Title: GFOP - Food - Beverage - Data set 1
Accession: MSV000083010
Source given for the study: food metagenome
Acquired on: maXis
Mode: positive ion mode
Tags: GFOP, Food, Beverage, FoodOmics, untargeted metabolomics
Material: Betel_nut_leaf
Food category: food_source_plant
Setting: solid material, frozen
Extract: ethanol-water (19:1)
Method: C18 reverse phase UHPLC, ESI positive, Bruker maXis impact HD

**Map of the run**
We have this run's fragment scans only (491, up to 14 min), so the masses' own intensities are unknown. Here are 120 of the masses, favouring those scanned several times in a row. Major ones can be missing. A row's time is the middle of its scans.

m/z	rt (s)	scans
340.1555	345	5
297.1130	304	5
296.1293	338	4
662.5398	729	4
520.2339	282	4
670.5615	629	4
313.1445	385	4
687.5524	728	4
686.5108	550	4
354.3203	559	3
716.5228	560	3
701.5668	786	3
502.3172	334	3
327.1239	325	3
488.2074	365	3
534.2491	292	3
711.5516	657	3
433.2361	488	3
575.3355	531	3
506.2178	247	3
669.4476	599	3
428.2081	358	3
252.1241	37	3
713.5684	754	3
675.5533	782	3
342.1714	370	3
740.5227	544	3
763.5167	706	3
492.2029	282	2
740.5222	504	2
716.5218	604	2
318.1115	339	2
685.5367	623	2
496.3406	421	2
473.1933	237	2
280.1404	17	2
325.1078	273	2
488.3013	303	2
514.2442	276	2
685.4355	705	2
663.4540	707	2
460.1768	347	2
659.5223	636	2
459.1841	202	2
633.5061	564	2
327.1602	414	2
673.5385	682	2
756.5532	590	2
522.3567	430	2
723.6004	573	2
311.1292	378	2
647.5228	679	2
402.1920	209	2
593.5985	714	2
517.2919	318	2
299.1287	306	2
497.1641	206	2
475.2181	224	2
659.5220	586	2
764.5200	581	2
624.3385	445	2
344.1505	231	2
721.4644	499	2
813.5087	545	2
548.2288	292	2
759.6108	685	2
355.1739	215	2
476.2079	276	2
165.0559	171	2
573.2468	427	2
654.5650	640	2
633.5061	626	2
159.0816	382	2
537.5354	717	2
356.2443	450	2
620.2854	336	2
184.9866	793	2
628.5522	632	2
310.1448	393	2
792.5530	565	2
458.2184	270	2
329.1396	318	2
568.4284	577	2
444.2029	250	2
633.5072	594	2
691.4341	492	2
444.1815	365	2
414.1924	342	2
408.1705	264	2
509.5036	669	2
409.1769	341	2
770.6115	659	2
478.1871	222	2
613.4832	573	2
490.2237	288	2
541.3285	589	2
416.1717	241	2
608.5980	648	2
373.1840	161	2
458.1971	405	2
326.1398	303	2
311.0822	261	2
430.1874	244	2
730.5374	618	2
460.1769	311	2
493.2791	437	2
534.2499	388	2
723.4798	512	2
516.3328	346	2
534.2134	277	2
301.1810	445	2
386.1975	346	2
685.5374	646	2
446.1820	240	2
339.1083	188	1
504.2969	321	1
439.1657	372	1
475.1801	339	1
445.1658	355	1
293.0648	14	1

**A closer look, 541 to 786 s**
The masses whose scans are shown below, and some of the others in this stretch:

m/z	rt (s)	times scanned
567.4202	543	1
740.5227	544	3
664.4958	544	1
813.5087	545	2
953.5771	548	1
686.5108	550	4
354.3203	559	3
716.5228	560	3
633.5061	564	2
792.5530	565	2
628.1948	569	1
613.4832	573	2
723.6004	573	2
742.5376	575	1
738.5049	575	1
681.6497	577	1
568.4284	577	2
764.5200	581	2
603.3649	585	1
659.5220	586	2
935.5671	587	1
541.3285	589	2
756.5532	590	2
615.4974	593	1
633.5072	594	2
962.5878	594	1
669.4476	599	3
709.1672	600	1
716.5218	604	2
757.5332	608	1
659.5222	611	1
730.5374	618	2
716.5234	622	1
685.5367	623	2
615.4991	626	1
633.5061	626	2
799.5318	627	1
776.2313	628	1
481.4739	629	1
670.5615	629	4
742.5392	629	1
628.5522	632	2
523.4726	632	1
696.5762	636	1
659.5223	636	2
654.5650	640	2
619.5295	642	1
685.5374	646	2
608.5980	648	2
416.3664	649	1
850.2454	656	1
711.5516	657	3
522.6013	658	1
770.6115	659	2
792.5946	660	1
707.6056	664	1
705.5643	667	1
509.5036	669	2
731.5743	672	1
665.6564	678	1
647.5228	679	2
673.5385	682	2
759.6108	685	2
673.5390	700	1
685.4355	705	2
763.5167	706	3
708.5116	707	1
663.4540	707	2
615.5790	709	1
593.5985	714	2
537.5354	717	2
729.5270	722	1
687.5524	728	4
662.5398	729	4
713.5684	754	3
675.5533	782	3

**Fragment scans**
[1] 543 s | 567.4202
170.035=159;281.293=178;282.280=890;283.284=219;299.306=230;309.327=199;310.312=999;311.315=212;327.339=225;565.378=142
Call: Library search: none. No confident formula.

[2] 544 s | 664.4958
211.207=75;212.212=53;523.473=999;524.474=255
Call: Composition C35H71NO8P+; not identified further. Class: Glycerophospholipids.
Peak assignments:
211.207: C14H27O+
523.473: C33H63O4+ loss of C2H8NO4P

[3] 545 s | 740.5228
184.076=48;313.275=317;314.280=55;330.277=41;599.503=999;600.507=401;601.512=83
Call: PE 36:4, C41H74NO8P, [M+H]+; phosphatidylethanolamine by its class-specific fragments.
Peak assignments:
313.275: C19H37O3+

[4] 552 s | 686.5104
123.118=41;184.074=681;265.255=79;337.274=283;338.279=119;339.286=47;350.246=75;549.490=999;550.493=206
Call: Level 3: PC O-30:3 | C38H72NO7P | [M+H]+.
Peak assignments:
123.118: C9H15+
184.074: C5H15NO4P+
265.255: C18H33O+
337.274: C21H37O3+
350.246: C17H37NO4P+
549.490: C35H65O4+ loss of C3H8NO3P

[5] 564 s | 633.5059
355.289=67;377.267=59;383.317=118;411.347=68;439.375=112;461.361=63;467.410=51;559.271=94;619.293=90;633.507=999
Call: Tentative composition C37H70NaO6+.

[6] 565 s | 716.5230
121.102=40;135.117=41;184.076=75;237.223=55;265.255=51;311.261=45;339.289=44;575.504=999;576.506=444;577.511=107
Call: Composition C39H75NO8P+; not identified further. Class: Glycerophospholipids.
Peak assignments:
121.102: C9H13+
135.117: C10H15+
237.223: C16H29O+
265.255: C18H33O+
311.261: C19H35O3+

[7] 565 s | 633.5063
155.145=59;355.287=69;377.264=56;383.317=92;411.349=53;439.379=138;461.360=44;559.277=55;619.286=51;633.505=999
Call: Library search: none. Formula candidates: C34H69N2O8+ 0.11.

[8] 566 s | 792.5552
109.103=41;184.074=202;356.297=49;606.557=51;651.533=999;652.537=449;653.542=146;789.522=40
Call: Composition C45H79NO8P+; not identified further. Class: Glycerophospholipids.
Peak assignments:
109.103: C8H13+
184.074: C5H15NO4P+
356.297: C24H38NO+

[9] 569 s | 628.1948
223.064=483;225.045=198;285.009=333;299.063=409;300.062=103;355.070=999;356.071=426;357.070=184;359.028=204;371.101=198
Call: Reads as siloxane background ion.

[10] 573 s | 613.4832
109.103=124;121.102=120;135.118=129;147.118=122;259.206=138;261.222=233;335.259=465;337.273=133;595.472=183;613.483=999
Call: Likely formula C39H64O5 ([M+H]+, ion C39H65O5+). Class: Glycerolipids.
Peak assignments:
109.103: C8H13+
121.102: C9H13+
135.118: C10H15+
147.118: C11H15+
259.206: C18H27O+
261.222: C18H29O+
335.259: C21H35O3+
613.483: C39H65O5+ precursor

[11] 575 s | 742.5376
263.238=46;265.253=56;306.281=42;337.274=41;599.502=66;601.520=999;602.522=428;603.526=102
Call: Lipid: PE 36:3 (C41H76NO8P, [M+H]+).
Peak assignments:
263.238: C18H31O+
265.253: C18H33O+
306.281: C20H36NO+
337.274: C21H37O3+

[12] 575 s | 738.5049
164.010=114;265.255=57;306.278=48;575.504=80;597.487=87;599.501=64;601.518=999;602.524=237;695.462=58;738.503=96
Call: Likely formula C39H74NO8P ([M+Na]+, ion C39H74NNaO8P+). Class: Glycerophospholipids.
Peak assignments:
164.010: C2H8NNaO4P+
306.278: C18H37NNaO+
597.487: C37H66NaO4+ loss of C2H8NO4P
738.503: C39H74NNaO8P+ precursor

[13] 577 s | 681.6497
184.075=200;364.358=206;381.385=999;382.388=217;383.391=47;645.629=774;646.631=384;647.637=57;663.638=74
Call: [M+H]+ of C42H84N2O4; a weak lead is CCCCCCC(O)CCCCCCCCCCC(=O)NCCCCCCNC(=O)CCCCCCCCCCC(O)CCCCCC or something close to it. Class: Fatty Acyls.
Peak assignments:
364.358: C24H46NO+
381.385: C24H49N2O+
645.629: C42H81N2O2+ loss of 2 H2O

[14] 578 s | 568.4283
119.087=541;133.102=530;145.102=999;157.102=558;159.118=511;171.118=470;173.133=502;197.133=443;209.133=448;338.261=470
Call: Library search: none. Formula candidates: C36H59NO2P+ 0.09. Low-mass fragments fit 133.102 C10H13+, 119.087 C9H11+.

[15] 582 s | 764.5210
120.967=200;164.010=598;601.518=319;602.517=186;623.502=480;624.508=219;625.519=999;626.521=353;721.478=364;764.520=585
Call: Composition C41H76NNaO8P+; not identified further. Class: Glycerophospholipids.
Peak assignments:
164.010: C2H8NNaO4P+
721.478: C39H71NaO8P+ loss of C2H5N
764.520: C41H76NNaO8P+ precursor

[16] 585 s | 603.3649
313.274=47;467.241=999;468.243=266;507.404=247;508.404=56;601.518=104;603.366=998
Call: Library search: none. Formula candidates: C31H56O9P+ 0.10.

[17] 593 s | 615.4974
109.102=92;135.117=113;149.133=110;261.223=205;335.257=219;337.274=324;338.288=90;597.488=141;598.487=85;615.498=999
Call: Tentative composition C39H67O5+.
Peak assignments:
109.102: C8H13+
135.117: C10H15+
149.133: C11H17+
261.223: C18H29O+
337.274: C21H37O3+
597.488: C39H65O4+ loss of H2O
615.498: C39H67O5+ precursor

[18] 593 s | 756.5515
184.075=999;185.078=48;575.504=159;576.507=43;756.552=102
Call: [M+H]+ of PC 34:3, C42H78NO8P (rule-based lipid annotation).
Peak assignments:
184.075: C5H15NO4P+
756.552: C42H79NO8P+ precursor

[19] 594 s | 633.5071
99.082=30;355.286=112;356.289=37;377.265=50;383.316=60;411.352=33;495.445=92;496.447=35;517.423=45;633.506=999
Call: Likely formula C37H70O6 ([M+Na]+, ion C37H70NaO6+). Class: Glycerolipids.
Peak assignments:
99.082: C6H11O+
517.423: C31H58NaO4+ loss of C6H12O2
633.506: C37H70NaO6+ precursor

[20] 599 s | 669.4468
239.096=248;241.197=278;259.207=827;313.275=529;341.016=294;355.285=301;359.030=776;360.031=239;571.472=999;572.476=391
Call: Tentative composition C37H66O8P+. Class: Glycerophospholipids.
Peak assignments:
239.096: C12H15O5+
241.197: C18H25+
259.207: C18H27O+
313.275: C19H37O3+
355.285: C21H39O4+

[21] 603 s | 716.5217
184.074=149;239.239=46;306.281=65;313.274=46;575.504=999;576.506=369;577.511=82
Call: Composition C39H75NO8P+; not identified further. Class: Glycerophospholipids.
Peak assignments:
184.074: C5H15NO4P+
239.239: C16H31O+
306.281: C20H36NO+
313.274: C19H37O3+

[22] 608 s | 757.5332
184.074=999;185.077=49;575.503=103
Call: A weak lead: SM 39:9;O2, C44H73N2O6P, [M+H]+.
Peak assignments:
184.074: C5H15NO4P+

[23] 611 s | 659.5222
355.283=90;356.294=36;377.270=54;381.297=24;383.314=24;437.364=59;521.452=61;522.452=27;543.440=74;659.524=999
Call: Likely formula C39H72O6 ([M+Na]+, ion C39H72NaO6+). Class: Glycerolipids.
Peak assignments:
355.283: C19H40NaO4+
383.314: C21H44NaO4+
543.440: C33H60NaO4+ loss of C6H12O2
659.524: C39H72NaO6+ precursor

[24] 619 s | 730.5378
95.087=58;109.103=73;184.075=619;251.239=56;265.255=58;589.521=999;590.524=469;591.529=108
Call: Composition C40H77NO8P+; not identified further. Class: Glycerophospholipids.
Peak assignments:
95.087: C7H11+
109.103: C8H13+
184.075: C5H15NO4P+
251.239: C17H31O+
265.255: C18H33O+
589.521: C38H69O4+ loss of C2H8NO4P

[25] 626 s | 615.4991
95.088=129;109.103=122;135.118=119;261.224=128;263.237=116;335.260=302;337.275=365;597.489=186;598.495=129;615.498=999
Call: Tentative composition C39H67O5+.
Peak assignments:
109.103: C8H13+
135.118: C10H15+
261.224: C18H29O+
263.237: C18H31O+
335.260: C21H35O3+
337.275: C21H37O3+
597.489: C39H65O4+ loss of H2O
615.498: C39H67O5+ precursor

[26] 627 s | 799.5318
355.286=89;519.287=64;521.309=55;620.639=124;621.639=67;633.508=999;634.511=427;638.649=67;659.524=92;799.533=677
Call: Tentative composition C45H77NaO8P+. This ion alone may not settle the call.
Peak assignments:
519.287: C27H45NaO6P+
799.533: C45H77NaO8P+ precursor

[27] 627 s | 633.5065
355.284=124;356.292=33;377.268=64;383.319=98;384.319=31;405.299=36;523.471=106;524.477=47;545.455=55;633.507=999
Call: Likely formula C37H70O6 ([M+Na]+, ion C37H70NaO6+). Class: Glycerolipids.
Peak assignments:
377.268: C21H38NaO4+
405.299: C23H42NaO4+
523.471: C31H64NaO4+ loss of C6H6O2
545.455: C33H62NaO4+ loss of C4H8O2
633.507: C37H70NaO6+ precursor

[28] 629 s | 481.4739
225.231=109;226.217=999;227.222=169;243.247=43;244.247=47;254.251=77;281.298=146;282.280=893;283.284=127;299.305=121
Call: Likely formula C30H60N2O2 ([M+H]+, ion C30H61N2O2+).
Peak assignments:
226.217: C14H28NO+
243.247: C14H31N2O+
254.251: C16H32NO+
281.298: C18H37N2+
282.280: C18H36NO+ loss of C12H25NO
Chance of each structure for C30H60N2O2 [M+H]+:
CCCCCCCCCCCCCCCC(=O)NCCNC(=O)CCCCCCCCCCC (in silico) (0.18)
not listed (0.82)

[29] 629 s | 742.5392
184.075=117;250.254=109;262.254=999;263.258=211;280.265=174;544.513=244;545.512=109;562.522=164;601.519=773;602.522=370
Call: Tentative composition C41H77NO8P+. Class: Glycerophospholipids.
Peak assignments:
184.075: C5H15NO4P+
250.254: C17H32N+
262.254: C18H32N+
280.265: C18H34NO+
544.513: C36H66NO2+ loss of C5H11O6P
562.522: C36H68NO3+ loss of C5H9O5P

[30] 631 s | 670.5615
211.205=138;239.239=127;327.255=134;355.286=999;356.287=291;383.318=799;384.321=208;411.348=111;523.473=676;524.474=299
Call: Composition C39H76NO7+; not identified further. Class: Glycerolipids.
Peak assignments:
239.239: C16H31O+
327.255: C19H35O4+
355.286: C21H39O4+
383.318: C23H43O4+
411.348: C25H47O4+
523.473: C33H63O4+ loss of C6H13NO3

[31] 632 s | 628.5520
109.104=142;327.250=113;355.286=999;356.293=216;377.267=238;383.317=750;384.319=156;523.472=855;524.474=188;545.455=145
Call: Likely formula C37H70O6 ([M+NH4]+, ion C37H74NO6+). Class: Glycerolipids.
Peak assignments:
355.286: C21H39O4+
383.317: C23H43O4+
523.472: C33H63O4+ loss of C4H11NO2

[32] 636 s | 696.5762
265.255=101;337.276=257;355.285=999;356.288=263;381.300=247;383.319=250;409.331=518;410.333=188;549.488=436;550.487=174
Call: Tentative composition C41H78NO7+.
Peak assignments:
265.255: C18H33O+
337.276: C21H37O3+
355.285: C21H39O4+
381.300: C23H41O4+
383.319: C23H43O4+
409.331: C25H45O4+
549.488: C35H65O4+ loss of C6H13NO3
550.487: C34H64NO4+ loss of C7H14O3

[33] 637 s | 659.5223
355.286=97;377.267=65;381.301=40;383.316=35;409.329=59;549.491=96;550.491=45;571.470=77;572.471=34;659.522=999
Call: Tentative composition C39H72NaO6+.
Peak assignments:
377.267: C21H38NaO4+
409.329: C23H46NaO4+
571.470: C35H64NaO4+ loss of C4H8O2
659.522: C39H72NaO6+ precursor

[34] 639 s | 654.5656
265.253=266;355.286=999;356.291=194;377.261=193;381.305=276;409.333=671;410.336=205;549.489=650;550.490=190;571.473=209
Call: Likely formula C39H72O6 ([M+NH4]+, ion C39H76NO6+). Class: Glycerolipids.
Peak assignments:
265.253: C18H33O+
355.286: C21H39O4+
381.305: C23H41O4+
409.333: C25H45O4+
549.489: C35H65O4+ loss of C4H11NO2

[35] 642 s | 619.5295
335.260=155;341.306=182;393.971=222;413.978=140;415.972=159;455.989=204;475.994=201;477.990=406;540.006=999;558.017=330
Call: Tentative composition C39H71O5+. Much of the strong signal is not assigned to this ion.

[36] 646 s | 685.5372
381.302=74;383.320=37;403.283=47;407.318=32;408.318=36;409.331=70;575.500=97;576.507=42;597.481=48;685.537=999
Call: Composition C41H74NaO6+; not identified further. Class: Glycerolipids.
Peak assignments:
403.283: C23H40NaO4+
409.331: C23H46NaO4+
685.537: C41H74NaO6+ precursor

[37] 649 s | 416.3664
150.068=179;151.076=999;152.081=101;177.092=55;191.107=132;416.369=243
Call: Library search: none. Formula candidates: C26H46N3O+ 0.14.

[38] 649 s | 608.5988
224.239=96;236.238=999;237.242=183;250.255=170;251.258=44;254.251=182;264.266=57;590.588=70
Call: A weak lead: Cer 39:1;O2, C39H77NO3, [M+H]+.
Peak assignments:
224.239: C15H30N+
236.238: C16H30N+
250.255: C17H32N+
254.251: C16H32NO+
590.588: C39H76NO2+ loss of H2O

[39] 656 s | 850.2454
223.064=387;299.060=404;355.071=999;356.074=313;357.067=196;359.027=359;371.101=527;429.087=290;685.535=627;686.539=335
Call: Reads as siloxane background ion.

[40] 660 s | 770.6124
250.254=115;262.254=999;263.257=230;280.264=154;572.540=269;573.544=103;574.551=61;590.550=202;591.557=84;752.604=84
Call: Lipid HexCer 38:2;O3 (C44H83NO9, [M+H]+); chains and positions are not fixed.
Peak assignments:
250.254: C17H32N+
262.254: C18H32N+
280.264: C18H34NO+
752.604: C44H82NO8+ loss of H2O

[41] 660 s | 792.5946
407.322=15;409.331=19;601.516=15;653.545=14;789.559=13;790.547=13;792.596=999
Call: Elutes with scan 40, and together they fit one molecule, C44H83NO9, as [M+H]+ there and [M+Na]+ here. Lipid HexCer 38:2;O3 (C44H83NO9, [M+Na]+); chains and positions are not fixed. This ion alone may not settle the call.
Peak assignments:
409.331: C23H46NaO4+
653.545: C39H73O7+ loss of C5H10NNaO2
792.596: C44H83NNaO9+ precursor

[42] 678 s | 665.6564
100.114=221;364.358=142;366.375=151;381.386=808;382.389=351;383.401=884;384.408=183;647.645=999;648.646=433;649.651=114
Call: Likely formula C42H84N2O3 ([M+H]+, ion C42H85N2O3+). Class: Fatty Acyls.
Peak assignments:
100.114: C6H14N+
364.358: C24H46NO+
366.375: C24H48NO+
381.386: C24H49N2O+
383.401: C24H51N2O+
647.645: C42H83N2O2+ loss of H2O
Chance of each structure for C42H84N2O3 [M+H]+:
CCCCCCCCCCCCCCCCCC(=O)NCCCCCCNC(=O)CCCCCCCCCCC(O)CCCCCC (in silico) (0.19)
not listed (0.81)

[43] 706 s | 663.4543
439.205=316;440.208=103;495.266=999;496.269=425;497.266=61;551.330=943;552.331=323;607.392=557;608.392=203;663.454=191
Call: Putatively Tris(2,4-di-tert-butylphenyl)phosphate (C42H63O4P, [M+H]+): CC(C)(C)c1ccc(OP(=O)(Oc2ccc(C(C)(C)C)cc2C(C)(C)C)Oc2ccc(C(C)(C)C)cc2C(C)(C)C)c(C(C)(C)C)c1. Compound class: Organic acids and derivatives / Organic phosphoric acids and derivatives.
Peak assignments:
439.205: C26H32O4P+
495.266: C30H40O4P+ loss of C12H24
551.330: C34H48O4P+ loss of C8H16
607.392: C38H56O4P+ loss of C4H8
663.454: C42H64O4P+ precursor

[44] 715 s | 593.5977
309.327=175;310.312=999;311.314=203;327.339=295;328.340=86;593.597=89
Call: [M+H]+ of C38H76N2O2; probably CCCCCCCCCCCCCCCCCC(=O)NCCNC(=O)CCCCCCCCCCCCCCCCC or a near isomer. Class: Fatty Acyls.
Peak assignments:
309.327: C20H41N2+
310.312: C20H40NO+
327.339: C20H43N2O+
593.597: C38H77N2O2+ precursor

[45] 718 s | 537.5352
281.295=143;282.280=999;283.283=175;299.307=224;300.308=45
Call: [M+H]+ of C34H68N2O2; a weak lead is N-[2-(hexadecanoylamino)ethyl]hexadecanamide, CCCCCCCCCCCCCCCC(=O)NCCNC(=O)CCCCCCCCCCCCCCC or something close to it. Class: Fatty Acyls.
Peak assignments:
281.295: C18H37N2+
282.280: C18H36NO+
299.307: C18H39N2O+

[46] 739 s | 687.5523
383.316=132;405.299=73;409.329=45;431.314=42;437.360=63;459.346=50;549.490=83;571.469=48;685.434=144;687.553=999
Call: Composition C41H76NaO6+; not identified further. Class: Glycerolipids.
Peak assignments:
405.299: C23H42NaO4+
409.329: C23H46NaO4+
431.314: C25H44NaO4+
437.360: C25H50NaO4+
459.346: C27H48NaO4+
687.553: C41H76NaO6+ precursor

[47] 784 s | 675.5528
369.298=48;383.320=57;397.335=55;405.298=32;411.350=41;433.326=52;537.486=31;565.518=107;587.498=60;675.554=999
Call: Likely formula C40H76O6 ([M+Na]+, ion C40H76NaO6+). Class: Glycerolipids.
Peak assignments:
369.298: C20H42NaO4+
405.298: C23H42NaO4+
537.486: C32H66NaO4+ loss of C8H10O2
565.518: C34H70NaO4+ loss of C6H6O2
675.554: C40H76NaO6+ precursor

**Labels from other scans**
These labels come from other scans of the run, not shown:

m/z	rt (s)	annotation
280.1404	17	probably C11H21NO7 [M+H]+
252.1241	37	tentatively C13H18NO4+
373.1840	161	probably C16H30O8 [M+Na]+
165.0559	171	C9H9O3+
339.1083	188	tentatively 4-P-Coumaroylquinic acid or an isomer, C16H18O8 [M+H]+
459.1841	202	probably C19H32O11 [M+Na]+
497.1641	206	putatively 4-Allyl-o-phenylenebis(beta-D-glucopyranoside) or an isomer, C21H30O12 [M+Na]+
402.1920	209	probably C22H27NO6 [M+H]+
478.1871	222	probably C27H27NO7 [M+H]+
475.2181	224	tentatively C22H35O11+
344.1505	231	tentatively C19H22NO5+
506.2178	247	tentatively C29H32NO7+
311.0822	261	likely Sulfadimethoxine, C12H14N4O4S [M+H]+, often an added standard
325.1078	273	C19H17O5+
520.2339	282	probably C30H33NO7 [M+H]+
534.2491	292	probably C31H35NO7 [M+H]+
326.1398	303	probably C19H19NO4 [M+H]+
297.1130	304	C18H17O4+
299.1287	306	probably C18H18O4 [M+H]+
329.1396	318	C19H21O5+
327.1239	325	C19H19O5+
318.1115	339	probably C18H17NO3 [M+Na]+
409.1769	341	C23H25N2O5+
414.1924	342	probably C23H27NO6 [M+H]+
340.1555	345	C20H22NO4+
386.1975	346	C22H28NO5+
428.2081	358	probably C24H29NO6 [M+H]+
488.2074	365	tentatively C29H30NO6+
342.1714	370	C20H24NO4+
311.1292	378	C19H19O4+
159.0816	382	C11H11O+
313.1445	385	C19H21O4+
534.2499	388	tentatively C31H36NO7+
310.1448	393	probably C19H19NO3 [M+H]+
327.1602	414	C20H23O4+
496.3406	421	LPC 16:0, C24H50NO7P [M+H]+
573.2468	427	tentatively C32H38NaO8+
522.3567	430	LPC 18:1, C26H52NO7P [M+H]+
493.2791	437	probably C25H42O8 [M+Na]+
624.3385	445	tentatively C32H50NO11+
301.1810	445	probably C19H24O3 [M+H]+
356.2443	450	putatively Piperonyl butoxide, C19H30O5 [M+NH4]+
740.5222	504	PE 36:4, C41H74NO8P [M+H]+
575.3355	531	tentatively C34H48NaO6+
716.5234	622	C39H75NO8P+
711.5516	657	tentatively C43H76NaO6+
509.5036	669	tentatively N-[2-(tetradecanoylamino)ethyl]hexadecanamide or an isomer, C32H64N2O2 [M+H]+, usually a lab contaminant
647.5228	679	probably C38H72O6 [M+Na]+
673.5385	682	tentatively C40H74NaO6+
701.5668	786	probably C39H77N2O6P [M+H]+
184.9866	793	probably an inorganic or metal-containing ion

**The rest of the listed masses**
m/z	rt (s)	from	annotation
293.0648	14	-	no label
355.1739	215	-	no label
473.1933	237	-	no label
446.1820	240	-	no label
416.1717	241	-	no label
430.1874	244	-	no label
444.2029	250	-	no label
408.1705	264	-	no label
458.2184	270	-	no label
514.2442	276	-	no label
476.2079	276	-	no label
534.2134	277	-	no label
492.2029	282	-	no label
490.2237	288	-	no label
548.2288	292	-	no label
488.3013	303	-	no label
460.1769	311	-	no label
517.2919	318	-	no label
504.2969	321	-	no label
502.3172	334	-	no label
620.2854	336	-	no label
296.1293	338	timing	probably [M+H]+ of the molecule that gives 318.1115 (C18H17NO3)
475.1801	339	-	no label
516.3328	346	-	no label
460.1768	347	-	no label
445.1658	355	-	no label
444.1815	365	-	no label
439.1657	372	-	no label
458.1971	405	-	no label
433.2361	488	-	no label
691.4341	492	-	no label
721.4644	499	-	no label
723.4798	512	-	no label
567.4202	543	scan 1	no label
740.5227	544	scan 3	PE 36:4, C41H74NO8P [M+H]+
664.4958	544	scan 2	C35H71NO8P+
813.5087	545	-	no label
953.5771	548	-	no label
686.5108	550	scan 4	PC O-30:3, C38H72NO7P [M+H]+
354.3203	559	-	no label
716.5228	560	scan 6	C39H75NO8P+
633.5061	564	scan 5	tentatively C37H70NaO6+
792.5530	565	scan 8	C45H79NO8P+
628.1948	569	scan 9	probably a siloxane background ion
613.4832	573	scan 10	probably C39H64O5 [M+H]+
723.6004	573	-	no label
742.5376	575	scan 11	PE 36:3, C41H76NO8P [M+H]+
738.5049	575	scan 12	probably C39H74NO8P [M+Na]+
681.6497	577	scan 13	tentatively CCCCCCC(O)CCCCCCCCCCC(=O)NCCCCCCNC(=O)CCCCCCCCCCC(O)CCCCCC or an isomer, C42H84N2O4 [M+H]+, usually a lab contaminant
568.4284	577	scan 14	no label
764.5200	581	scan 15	C41H76NNaO8P+
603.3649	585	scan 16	no label
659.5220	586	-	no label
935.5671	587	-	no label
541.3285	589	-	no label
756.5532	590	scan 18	PC 34:3, C42H78NO8P [M+H]+
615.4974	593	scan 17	tentatively C39H67O5+
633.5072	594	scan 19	probably C37H70O6 [M+Na]+
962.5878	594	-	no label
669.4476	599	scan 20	tentatively C37H66O8P+
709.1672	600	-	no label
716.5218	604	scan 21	C39H75NO8P+
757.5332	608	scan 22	tentatively SM 39:9;O2, C44H73N2O6P [M+H]+
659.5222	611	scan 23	probably C39H72O6 [M+Na]+
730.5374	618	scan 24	C40H77NO8P+
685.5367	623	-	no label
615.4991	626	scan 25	tentatively C39H67O5+
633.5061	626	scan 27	probably C37H70O6 [M+Na]+
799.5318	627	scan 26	tentatively C45H77NaO8P+
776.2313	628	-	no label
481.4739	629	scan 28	probably C30H60N2O2 [M+H]+
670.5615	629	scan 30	C39H76NO7+
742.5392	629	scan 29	tentatively C41H77NO8P+
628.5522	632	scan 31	probably C37H70O6 [M+NH4]+
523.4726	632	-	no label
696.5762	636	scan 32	tentatively C41H78NO7+
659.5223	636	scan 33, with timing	probably [M+Na]+ of the molecule that gives 654.5650 (C39H72O6)
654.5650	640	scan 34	probably C39H72O6 [M+NH4]+
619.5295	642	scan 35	tentatively C39H71O5+ (the spectrum may be mixed)
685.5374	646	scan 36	C41H74NaO6+
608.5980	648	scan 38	tentatively Cer 39:1;O2, C39H77NO3 [M+H]+
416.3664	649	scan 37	no label
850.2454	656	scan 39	probably a siloxane background ion
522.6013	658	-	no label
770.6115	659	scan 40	HexCer 38:2;O3, C44H83NO9 [M+H]+
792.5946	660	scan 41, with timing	probably [M+Na]+ of the molecule that gives 770.6115 (HexCer 38:2;O3)
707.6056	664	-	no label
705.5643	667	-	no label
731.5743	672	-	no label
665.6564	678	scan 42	probably C42H84N2O3 [M+H]+
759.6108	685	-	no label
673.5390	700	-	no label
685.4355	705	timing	probably [M+Na]+ of the molecule that gives 663.4540 (putatively Tris(2,4-di-tert-butylphenyl)phosphate), usually a lab contaminant
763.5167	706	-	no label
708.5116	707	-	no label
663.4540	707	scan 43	putatively Tris(2,4-di-tert-butylphenyl)phosphate, C42H63O4P [M+H]+, usually a lab contaminant
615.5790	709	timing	probably [M+Na]+ of the molecule that gives 593.5985 (C38H76N2O2), usually a lab contaminant
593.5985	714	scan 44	likely CCCCCCCCCCCCCCCCCC(=O)NCCNC(=O)CCCCCCCCCCCCCCCCC or an isomer, C38H76N2O2 [M+H]+, usually a lab contaminant
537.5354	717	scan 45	tentatively N-[2-(hexadecanoylamino)ethyl]hexadecanamide or an isomer, C34H68N2O2 [M+H]+, usually a lab contaminant
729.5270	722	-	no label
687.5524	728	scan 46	C41H76NaO6+
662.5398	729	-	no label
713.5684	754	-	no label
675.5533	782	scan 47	probably C40H76O6 [M+Na]+

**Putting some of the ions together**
- At 339 s, 2 masses probably come from one molecule, C18H17NO3: 318.1115 [M+Na]+ and 296.1293 [M+H]+.
- At 640 s, 2 masses probably come from one molecule, C39H72O6: 654.5650 [M+NH4]+ and 659.5223 [M+Na]+.
- At 659 s, 2 masses probably come from one molecule, HexCer 38:2;O3 (C44H83NO9): 770.6115 [M+H]+ and 792.5946 [M+Na]+.
- At 707 s, 2 masses probably come from one molecule, putatively Tris(2,4-di-tert-butylphenyl)phosphate (C42H63O4P), usually a lab contaminant: 663.4540 [M+H]+ and 685.4355 [M+Na]+.
- At 714 s, 2 masses probably come from one molecule, likely CCCCCCCCCCCCCCCCCC(=O)NCCNC(=O)CCCCCCCCCCCCCCCCC or an isomer (C38H76N2O2), usually a lab contaminant: 593.5985 [M+H]+ and 615.5790 [M+Na]+.